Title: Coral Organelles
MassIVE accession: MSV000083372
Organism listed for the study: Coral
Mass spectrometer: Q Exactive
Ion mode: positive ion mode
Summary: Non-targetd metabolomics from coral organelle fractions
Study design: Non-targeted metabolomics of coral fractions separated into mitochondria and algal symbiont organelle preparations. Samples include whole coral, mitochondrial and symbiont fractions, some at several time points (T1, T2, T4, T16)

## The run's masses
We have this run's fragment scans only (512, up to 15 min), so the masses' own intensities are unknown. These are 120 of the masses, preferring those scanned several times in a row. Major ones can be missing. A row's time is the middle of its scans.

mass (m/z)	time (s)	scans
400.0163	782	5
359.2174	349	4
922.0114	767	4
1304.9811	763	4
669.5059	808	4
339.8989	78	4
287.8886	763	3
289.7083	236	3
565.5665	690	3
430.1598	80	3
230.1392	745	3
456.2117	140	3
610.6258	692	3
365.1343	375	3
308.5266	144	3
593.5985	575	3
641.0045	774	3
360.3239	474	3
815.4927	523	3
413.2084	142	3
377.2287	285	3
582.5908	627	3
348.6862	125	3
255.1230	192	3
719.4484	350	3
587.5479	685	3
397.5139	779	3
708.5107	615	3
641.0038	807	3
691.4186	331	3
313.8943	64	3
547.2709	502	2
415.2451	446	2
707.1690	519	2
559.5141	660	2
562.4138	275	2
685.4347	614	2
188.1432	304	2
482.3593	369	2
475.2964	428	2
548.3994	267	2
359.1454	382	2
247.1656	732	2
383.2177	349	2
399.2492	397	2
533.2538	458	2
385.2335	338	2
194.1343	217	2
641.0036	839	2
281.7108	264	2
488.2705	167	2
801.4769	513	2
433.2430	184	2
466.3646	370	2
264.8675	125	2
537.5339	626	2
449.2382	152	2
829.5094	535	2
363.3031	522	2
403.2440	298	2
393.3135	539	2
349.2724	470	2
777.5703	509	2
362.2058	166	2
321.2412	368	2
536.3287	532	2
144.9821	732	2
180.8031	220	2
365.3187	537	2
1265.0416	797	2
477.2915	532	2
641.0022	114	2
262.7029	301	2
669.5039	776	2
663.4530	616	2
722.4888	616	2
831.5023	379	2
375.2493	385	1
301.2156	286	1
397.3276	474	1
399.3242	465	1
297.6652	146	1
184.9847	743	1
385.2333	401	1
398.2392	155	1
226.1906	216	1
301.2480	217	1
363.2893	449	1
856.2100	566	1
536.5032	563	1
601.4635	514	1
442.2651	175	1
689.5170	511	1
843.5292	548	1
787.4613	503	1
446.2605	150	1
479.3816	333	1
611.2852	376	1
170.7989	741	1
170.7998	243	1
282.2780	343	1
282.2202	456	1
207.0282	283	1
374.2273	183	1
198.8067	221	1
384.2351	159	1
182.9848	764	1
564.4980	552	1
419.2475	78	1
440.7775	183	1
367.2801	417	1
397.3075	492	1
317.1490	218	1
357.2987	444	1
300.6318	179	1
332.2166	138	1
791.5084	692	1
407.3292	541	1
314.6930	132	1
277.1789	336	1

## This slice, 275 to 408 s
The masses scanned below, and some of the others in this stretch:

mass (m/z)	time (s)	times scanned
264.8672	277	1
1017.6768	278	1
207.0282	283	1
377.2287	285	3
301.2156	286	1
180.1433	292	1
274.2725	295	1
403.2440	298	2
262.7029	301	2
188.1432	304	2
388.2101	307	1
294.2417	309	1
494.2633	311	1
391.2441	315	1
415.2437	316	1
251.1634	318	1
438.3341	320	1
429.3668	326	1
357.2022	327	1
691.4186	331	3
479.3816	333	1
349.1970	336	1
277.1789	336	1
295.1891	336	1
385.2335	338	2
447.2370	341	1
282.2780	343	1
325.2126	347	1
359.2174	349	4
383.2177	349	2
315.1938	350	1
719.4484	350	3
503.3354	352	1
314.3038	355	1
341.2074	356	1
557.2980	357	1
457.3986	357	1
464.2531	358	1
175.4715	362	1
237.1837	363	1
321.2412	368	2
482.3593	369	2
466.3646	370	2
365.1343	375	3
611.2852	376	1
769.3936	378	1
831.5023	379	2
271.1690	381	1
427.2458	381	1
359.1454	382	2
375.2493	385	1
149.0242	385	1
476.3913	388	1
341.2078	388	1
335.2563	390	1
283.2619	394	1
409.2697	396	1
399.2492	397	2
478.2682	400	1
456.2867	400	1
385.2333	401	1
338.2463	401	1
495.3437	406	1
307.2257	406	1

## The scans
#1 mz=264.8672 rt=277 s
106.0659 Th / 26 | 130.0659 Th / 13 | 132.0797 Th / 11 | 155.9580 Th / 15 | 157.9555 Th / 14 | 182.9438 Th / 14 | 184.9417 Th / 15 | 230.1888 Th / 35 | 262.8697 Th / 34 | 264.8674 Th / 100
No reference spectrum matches. No formula scored well.

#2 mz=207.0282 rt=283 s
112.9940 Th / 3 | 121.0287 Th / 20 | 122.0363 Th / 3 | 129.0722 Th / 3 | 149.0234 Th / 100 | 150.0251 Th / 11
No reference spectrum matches. Candidate ion formulas, none certain: C10H7O5+ 0.45. Mass differences fit C3H2O3 to 121.0287.

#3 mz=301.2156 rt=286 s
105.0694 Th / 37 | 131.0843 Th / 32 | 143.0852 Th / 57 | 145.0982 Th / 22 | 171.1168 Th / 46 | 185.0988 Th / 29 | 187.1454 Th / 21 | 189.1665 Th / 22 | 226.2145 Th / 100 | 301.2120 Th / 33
Composition C20H29O2+; not identified further. A better scan would help confirm this. Much of the strong signal is not assigned to this ion.

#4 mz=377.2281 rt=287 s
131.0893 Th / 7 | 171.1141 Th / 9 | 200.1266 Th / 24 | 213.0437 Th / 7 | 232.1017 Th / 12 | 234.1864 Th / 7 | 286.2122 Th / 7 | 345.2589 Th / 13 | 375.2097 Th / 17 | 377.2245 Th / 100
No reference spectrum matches. No formula scored well.

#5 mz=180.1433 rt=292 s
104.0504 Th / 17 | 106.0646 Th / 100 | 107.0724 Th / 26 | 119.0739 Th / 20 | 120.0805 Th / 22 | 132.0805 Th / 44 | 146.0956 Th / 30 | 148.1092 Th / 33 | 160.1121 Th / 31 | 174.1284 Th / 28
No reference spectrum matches. No formula scored well.

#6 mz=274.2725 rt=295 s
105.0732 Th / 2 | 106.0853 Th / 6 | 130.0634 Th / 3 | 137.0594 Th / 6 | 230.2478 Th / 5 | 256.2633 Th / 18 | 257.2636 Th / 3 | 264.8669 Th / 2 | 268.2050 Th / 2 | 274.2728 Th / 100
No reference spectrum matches. No formula scored well.

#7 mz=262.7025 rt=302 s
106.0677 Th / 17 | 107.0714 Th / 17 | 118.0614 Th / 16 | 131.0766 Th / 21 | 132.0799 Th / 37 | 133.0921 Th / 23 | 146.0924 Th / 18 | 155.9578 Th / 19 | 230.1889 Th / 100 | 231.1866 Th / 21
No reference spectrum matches. No formula scored well.

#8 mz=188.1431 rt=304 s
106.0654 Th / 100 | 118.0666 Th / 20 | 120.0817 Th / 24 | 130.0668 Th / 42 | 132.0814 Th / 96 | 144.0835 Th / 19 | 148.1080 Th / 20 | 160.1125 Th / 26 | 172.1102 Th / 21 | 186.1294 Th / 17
Composition C13H18N+; not identified further. A better scan would help confirm this.
Assigned peaks:
  106.0654 C7H8N+ loss of C6H10
  120.0817 C8H10N+ loss of C5H8
  132.0814 C9H10N+ loss of C4H8
  160.1125 C11H14N+ loss of C2H4

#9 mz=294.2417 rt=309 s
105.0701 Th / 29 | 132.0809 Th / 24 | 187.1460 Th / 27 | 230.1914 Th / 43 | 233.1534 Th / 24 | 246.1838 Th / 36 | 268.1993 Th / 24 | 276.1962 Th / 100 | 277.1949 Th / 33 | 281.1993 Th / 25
Best ion formula, uncertain: C16H33NNaO2+. Another ion of the same compound would help confirm this. Much of the strong signal is not assigned to this ion.

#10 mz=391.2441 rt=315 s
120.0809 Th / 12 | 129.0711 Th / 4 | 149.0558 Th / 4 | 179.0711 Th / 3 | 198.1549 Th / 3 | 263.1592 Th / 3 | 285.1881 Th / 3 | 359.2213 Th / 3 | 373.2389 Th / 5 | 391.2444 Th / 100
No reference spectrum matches. No formula scored well. Fragments with one fitting formula: 120.0809 C8H10N+. Possible markers: 120.0809 (phenylalanine immonium).

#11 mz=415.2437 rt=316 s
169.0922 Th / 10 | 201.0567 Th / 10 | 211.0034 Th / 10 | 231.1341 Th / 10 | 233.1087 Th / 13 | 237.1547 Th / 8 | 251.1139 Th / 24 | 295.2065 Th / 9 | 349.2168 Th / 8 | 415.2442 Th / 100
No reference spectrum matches. No formula scored well.

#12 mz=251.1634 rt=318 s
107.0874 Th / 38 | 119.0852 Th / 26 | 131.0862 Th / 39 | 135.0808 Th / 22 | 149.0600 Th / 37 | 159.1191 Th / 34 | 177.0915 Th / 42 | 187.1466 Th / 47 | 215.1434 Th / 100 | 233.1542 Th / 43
Best ion formula, uncertain: C15H23O3+.
Possible structures for C15H22O3 [M+H]+ (probability):
  CC1=C2CC3(C)C(C)CCCC3CC2(O)OC1=O: 0.14
  none of these: 0.86
Assigned peaks:
  119.0852 C9H11+
  131.0862 C10H11+
  135.0808 C9H11O+
  149.0600 C9H9O2+
  177.0915 C11H13O2+ loss of C4H10O
  215.1434 C15H19O+ loss of 2 H2O
  233.1542 C15H21O2+ loss of H2O

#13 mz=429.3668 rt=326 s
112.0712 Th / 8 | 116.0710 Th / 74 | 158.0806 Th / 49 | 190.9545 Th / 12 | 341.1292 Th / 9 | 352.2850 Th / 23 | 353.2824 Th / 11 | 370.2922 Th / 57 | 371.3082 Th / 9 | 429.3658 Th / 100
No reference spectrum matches. No formula scored well. Mass differences fit C3H9N to 370.2922. Fragments with one fitting formula: 116.0710 C5H10NO2+.

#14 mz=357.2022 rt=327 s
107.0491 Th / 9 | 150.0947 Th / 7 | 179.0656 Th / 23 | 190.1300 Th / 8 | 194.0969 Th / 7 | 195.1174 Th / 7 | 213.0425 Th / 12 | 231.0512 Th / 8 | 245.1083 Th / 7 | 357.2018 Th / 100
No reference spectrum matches. No formula scored well. Fragments with one fitting formula: 107.0491 C7H7O+.

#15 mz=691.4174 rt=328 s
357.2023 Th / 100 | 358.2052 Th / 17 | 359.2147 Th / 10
Best ion formula, uncertain: C40H60NaO8+. A better scan would help confirm this.

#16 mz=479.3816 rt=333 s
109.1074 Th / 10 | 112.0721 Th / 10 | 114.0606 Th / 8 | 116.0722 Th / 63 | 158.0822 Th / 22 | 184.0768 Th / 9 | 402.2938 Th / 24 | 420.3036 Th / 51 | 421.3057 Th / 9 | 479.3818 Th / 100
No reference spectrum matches. No formula scored well.

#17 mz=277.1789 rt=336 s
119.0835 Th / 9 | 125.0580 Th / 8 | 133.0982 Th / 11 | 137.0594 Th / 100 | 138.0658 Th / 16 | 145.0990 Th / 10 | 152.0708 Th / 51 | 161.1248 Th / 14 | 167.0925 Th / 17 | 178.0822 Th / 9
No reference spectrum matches. No formula scored well.

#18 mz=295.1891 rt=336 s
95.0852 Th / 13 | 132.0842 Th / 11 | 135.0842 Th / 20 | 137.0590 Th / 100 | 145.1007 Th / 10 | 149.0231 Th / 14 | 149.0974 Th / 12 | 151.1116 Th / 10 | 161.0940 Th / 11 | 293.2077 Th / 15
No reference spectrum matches. No formula scored well. Fragments with one fitting formula: 151.1116 C10H15O+, 145.1007 C11H13+, 95.0852 C7H11+.

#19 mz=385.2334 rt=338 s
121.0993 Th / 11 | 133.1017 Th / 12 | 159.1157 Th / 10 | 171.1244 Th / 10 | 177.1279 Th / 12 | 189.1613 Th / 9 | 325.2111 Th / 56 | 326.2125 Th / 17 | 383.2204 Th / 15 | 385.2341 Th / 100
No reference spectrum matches. No formula scored well. Mass differences fit C2H4O2 to 325.2111. Fragments with one fitting formula: 171.1244 C7H15N4O+, 133.1017 C10H13+.

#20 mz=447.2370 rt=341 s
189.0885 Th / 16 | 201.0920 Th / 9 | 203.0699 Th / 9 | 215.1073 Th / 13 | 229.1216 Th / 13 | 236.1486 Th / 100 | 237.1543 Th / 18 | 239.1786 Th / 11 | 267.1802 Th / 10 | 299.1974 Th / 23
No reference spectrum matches. No formula scored well.

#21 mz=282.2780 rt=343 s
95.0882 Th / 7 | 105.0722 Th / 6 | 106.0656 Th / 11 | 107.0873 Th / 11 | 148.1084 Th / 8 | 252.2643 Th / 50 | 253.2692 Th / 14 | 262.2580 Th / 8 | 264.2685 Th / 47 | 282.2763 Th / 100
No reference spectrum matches. No formula scored well. Mass differences fit H2O to 264.2685.

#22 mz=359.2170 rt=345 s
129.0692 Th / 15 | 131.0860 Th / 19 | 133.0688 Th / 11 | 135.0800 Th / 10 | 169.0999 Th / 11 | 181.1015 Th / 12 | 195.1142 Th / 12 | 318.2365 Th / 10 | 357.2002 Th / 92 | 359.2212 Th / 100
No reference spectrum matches. No formula scored well. Fragments with one fitting formula: 131.0860 C10H11+.

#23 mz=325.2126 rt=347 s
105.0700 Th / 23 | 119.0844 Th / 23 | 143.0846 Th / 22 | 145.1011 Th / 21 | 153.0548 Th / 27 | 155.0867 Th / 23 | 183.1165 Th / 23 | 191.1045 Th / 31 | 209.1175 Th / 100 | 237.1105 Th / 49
Best ion formula, uncertain: C17H29N2O4+.

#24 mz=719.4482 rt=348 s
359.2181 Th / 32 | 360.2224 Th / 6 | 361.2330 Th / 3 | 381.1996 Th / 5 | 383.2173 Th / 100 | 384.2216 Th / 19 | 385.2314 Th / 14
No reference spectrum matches. Candidate ion formulas, none certain: C39H63N2O10+ 0.22.

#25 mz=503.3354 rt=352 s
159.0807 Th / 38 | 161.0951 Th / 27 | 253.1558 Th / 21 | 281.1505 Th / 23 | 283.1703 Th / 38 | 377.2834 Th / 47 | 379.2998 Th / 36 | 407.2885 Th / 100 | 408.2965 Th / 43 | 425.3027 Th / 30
Best ion formula, uncertain: C28H48NaO6+. A better scan would help confirm this.
Assigned peaks:
  159.0807 C11H11O+
  253.1558 C16H22NaO+
  377.2834 C27H37O+
  379.2998 C27H39O+
  425.3027 C26H42NaO3+ loss of C2H6O3

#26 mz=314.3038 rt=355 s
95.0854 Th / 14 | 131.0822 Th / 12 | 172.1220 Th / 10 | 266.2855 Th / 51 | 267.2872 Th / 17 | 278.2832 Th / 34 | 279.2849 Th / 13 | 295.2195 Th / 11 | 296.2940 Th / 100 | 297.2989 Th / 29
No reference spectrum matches. No formula scored well. Mass differences fit H2O to 296.2940, 2 H2O to 278.2832. Fragments with one fitting formula: 95.0854 C7H11+.

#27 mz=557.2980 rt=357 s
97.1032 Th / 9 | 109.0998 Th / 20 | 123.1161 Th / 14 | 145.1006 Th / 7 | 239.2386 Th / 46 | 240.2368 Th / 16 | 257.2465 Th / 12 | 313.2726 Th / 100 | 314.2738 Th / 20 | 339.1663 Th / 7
Best ion formula, uncertain: C25H49O11S+. A better scan would help confirm this.

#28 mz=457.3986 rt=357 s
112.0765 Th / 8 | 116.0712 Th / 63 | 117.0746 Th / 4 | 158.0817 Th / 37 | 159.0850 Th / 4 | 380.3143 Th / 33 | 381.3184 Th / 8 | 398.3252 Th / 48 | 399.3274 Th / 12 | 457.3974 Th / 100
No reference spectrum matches. No formula scored well. Mass differences fit C3H9N to 398.3252. Fragments with one fitting formula: 158.0817 C7H12NO3+, 116.0712 C5H10NO2+.

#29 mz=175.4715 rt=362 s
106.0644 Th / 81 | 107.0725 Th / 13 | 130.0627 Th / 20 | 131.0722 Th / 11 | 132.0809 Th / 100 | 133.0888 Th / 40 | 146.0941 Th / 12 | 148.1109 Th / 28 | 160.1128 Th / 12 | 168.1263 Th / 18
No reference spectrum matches. No formula scored well.

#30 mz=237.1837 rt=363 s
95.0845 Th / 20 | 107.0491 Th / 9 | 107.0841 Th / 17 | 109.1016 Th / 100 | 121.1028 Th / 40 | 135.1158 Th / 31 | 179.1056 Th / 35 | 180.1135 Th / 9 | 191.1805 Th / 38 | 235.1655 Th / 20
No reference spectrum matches. No formula scored well. Fragments with one fitting formula: 109.1016 C8H13+, 107.0491 C7H7O+.

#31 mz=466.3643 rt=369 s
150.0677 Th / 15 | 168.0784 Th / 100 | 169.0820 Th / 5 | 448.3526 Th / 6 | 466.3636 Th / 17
Best ion formula, uncertain: C24H53NO5P+.
Assigned peaks:
  168.0784 C5H15NO3P+
  466.3636 C24H53NO5P+ precursor

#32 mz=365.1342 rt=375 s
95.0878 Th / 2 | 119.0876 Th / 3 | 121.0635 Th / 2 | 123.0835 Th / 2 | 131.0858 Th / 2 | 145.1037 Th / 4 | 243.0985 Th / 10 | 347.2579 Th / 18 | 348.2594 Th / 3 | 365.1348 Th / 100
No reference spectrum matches. No formula scored well. Fragments with one fitting formula: 131.0858 C10H11+.

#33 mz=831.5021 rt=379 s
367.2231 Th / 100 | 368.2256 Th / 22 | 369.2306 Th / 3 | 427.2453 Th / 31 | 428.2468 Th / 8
Composition C48H72NaO10+; not identified further.

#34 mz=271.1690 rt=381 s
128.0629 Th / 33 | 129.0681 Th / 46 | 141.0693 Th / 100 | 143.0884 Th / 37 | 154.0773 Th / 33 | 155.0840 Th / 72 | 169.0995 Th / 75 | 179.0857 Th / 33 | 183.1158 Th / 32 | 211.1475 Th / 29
Composition C18H23O2+; not identified further. A better scan would help confirm this.

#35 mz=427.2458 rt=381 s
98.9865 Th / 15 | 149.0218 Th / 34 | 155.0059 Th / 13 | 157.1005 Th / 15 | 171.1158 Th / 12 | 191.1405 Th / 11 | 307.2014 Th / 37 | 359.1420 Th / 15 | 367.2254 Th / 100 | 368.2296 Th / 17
Best ion formula, uncertain: C24H36NaO5+.
Assigned peaks:
  149.0218 C6H6NaO3+
  157.1005 C12H13+
  191.1405 C11H20NaO+
  367.2254 C22H32NaO3+ loss of C2H4O2

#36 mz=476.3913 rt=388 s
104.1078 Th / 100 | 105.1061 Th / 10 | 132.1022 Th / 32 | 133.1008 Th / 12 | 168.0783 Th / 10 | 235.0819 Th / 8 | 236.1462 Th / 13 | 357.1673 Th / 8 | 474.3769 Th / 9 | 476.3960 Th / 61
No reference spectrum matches. No formula scored well. Fragments with one fitting formula: 133.1008 C10H13+, 132.1022 C6H14NO2+.

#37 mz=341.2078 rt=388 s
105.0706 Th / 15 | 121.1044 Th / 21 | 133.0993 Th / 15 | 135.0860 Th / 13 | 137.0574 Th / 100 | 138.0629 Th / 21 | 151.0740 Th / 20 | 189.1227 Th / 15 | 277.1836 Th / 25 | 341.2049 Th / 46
Best ion formula, uncertain: C20H30NaO3+. A better scan would help confirm this.
Assigned peaks:
  105.0706 C8H9+
  137.0574 C6H10NaO2+
  151.0740 C7H12NaO2+

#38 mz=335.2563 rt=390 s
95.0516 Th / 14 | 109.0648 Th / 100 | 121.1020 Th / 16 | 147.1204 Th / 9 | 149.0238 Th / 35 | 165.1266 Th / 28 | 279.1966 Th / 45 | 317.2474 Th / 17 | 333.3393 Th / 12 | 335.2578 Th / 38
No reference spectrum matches. No formula scored well. Fragments with one fitting formula: 109.0648 C7H9O+.

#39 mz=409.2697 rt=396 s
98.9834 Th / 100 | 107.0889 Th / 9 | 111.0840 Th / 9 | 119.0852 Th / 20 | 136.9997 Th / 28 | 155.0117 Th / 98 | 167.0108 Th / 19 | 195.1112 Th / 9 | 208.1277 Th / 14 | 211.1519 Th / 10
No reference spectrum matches. No formula scored well. Fragments with one fitting formula: 119.0852 C9H11+.

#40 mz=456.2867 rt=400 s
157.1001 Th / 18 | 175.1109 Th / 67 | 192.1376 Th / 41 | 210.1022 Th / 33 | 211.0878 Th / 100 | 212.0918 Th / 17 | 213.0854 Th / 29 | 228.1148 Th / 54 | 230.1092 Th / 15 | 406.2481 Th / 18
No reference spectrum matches. No formula scored well.

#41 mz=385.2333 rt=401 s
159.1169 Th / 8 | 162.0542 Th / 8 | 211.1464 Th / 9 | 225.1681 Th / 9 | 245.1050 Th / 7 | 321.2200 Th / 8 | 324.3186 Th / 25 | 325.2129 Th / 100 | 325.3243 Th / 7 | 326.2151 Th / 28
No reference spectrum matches. No formula scored well. Mass differences fit C2H4O2 to 325.2129. Fragments with one fitting formula: 159.1169 C12H15+.

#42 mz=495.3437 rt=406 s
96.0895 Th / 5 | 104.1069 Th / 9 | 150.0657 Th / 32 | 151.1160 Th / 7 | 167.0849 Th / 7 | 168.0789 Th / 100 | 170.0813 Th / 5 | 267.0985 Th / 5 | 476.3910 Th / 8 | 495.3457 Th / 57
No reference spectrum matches. No formula scored well. Fragments with one fitting formula: 170.0813 C8H12NO3+, 150.0657 C7H8N3O+, 104.1069 C5H14NO+.

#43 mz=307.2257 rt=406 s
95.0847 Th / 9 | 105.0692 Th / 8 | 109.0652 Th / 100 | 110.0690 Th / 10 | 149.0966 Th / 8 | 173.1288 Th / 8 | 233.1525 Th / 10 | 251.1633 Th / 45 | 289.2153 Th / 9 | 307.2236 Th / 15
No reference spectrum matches. No formula scored well. Mass differences fit C4H8 to 251.1633. Fragments with one fitting formula: 149.0966 C10H13O+, 109.0652 C7H9O+.

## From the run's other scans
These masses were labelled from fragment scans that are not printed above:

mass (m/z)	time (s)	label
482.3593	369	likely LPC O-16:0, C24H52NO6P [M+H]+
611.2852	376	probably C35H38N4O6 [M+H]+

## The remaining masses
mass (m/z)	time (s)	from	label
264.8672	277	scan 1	not assigned
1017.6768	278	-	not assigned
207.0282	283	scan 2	not assigned
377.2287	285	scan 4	not assigned
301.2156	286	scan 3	probably C20H29O2+ (the spectrum may be mixed)
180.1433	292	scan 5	not assigned
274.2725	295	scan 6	not assigned
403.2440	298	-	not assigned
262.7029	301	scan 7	not assigned
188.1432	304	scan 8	probably C13H18N+
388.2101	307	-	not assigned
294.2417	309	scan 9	tentatively C16H33NNaO2+ (the spectrum may be mixed)
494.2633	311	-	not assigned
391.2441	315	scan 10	not assigned
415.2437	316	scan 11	not assigned
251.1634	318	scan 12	tentatively C15H23O3+
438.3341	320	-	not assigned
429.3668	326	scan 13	not assigned
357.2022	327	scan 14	not assigned
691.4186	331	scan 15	tentatively C40H60NaO8+
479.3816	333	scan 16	not assigned
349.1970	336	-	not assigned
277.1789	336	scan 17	not assigned
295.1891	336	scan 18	not assigned
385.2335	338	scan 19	not assigned
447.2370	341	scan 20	not assigned
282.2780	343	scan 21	not assigned
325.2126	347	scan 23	tentatively C17H29N2O4+
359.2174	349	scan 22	not assigned
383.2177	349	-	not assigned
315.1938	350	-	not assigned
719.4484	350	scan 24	not assigned
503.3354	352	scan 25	tentatively C28H48NaO6+
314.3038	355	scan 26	not assigned
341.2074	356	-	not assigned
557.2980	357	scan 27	tentatively C25H49O11S+
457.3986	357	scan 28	not assigned
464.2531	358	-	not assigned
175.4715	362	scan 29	not assigned
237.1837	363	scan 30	not assigned
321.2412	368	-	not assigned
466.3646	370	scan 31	tentatively C24H53NO5P+
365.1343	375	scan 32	not assigned
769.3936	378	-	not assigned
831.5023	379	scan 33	probably C48H72NaO10+
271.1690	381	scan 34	probably C18H23O2+
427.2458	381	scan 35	tentatively C24H36NaO5+
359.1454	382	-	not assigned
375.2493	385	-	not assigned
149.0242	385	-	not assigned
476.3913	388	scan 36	not assigned
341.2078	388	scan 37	tentatively C20H30NaO3+
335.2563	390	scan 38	not assigned
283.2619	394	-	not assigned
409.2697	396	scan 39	not assigned
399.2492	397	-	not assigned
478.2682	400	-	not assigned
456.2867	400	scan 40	not assigned
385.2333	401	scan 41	not assigned
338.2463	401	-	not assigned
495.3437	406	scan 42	not assigned
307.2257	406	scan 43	not assigned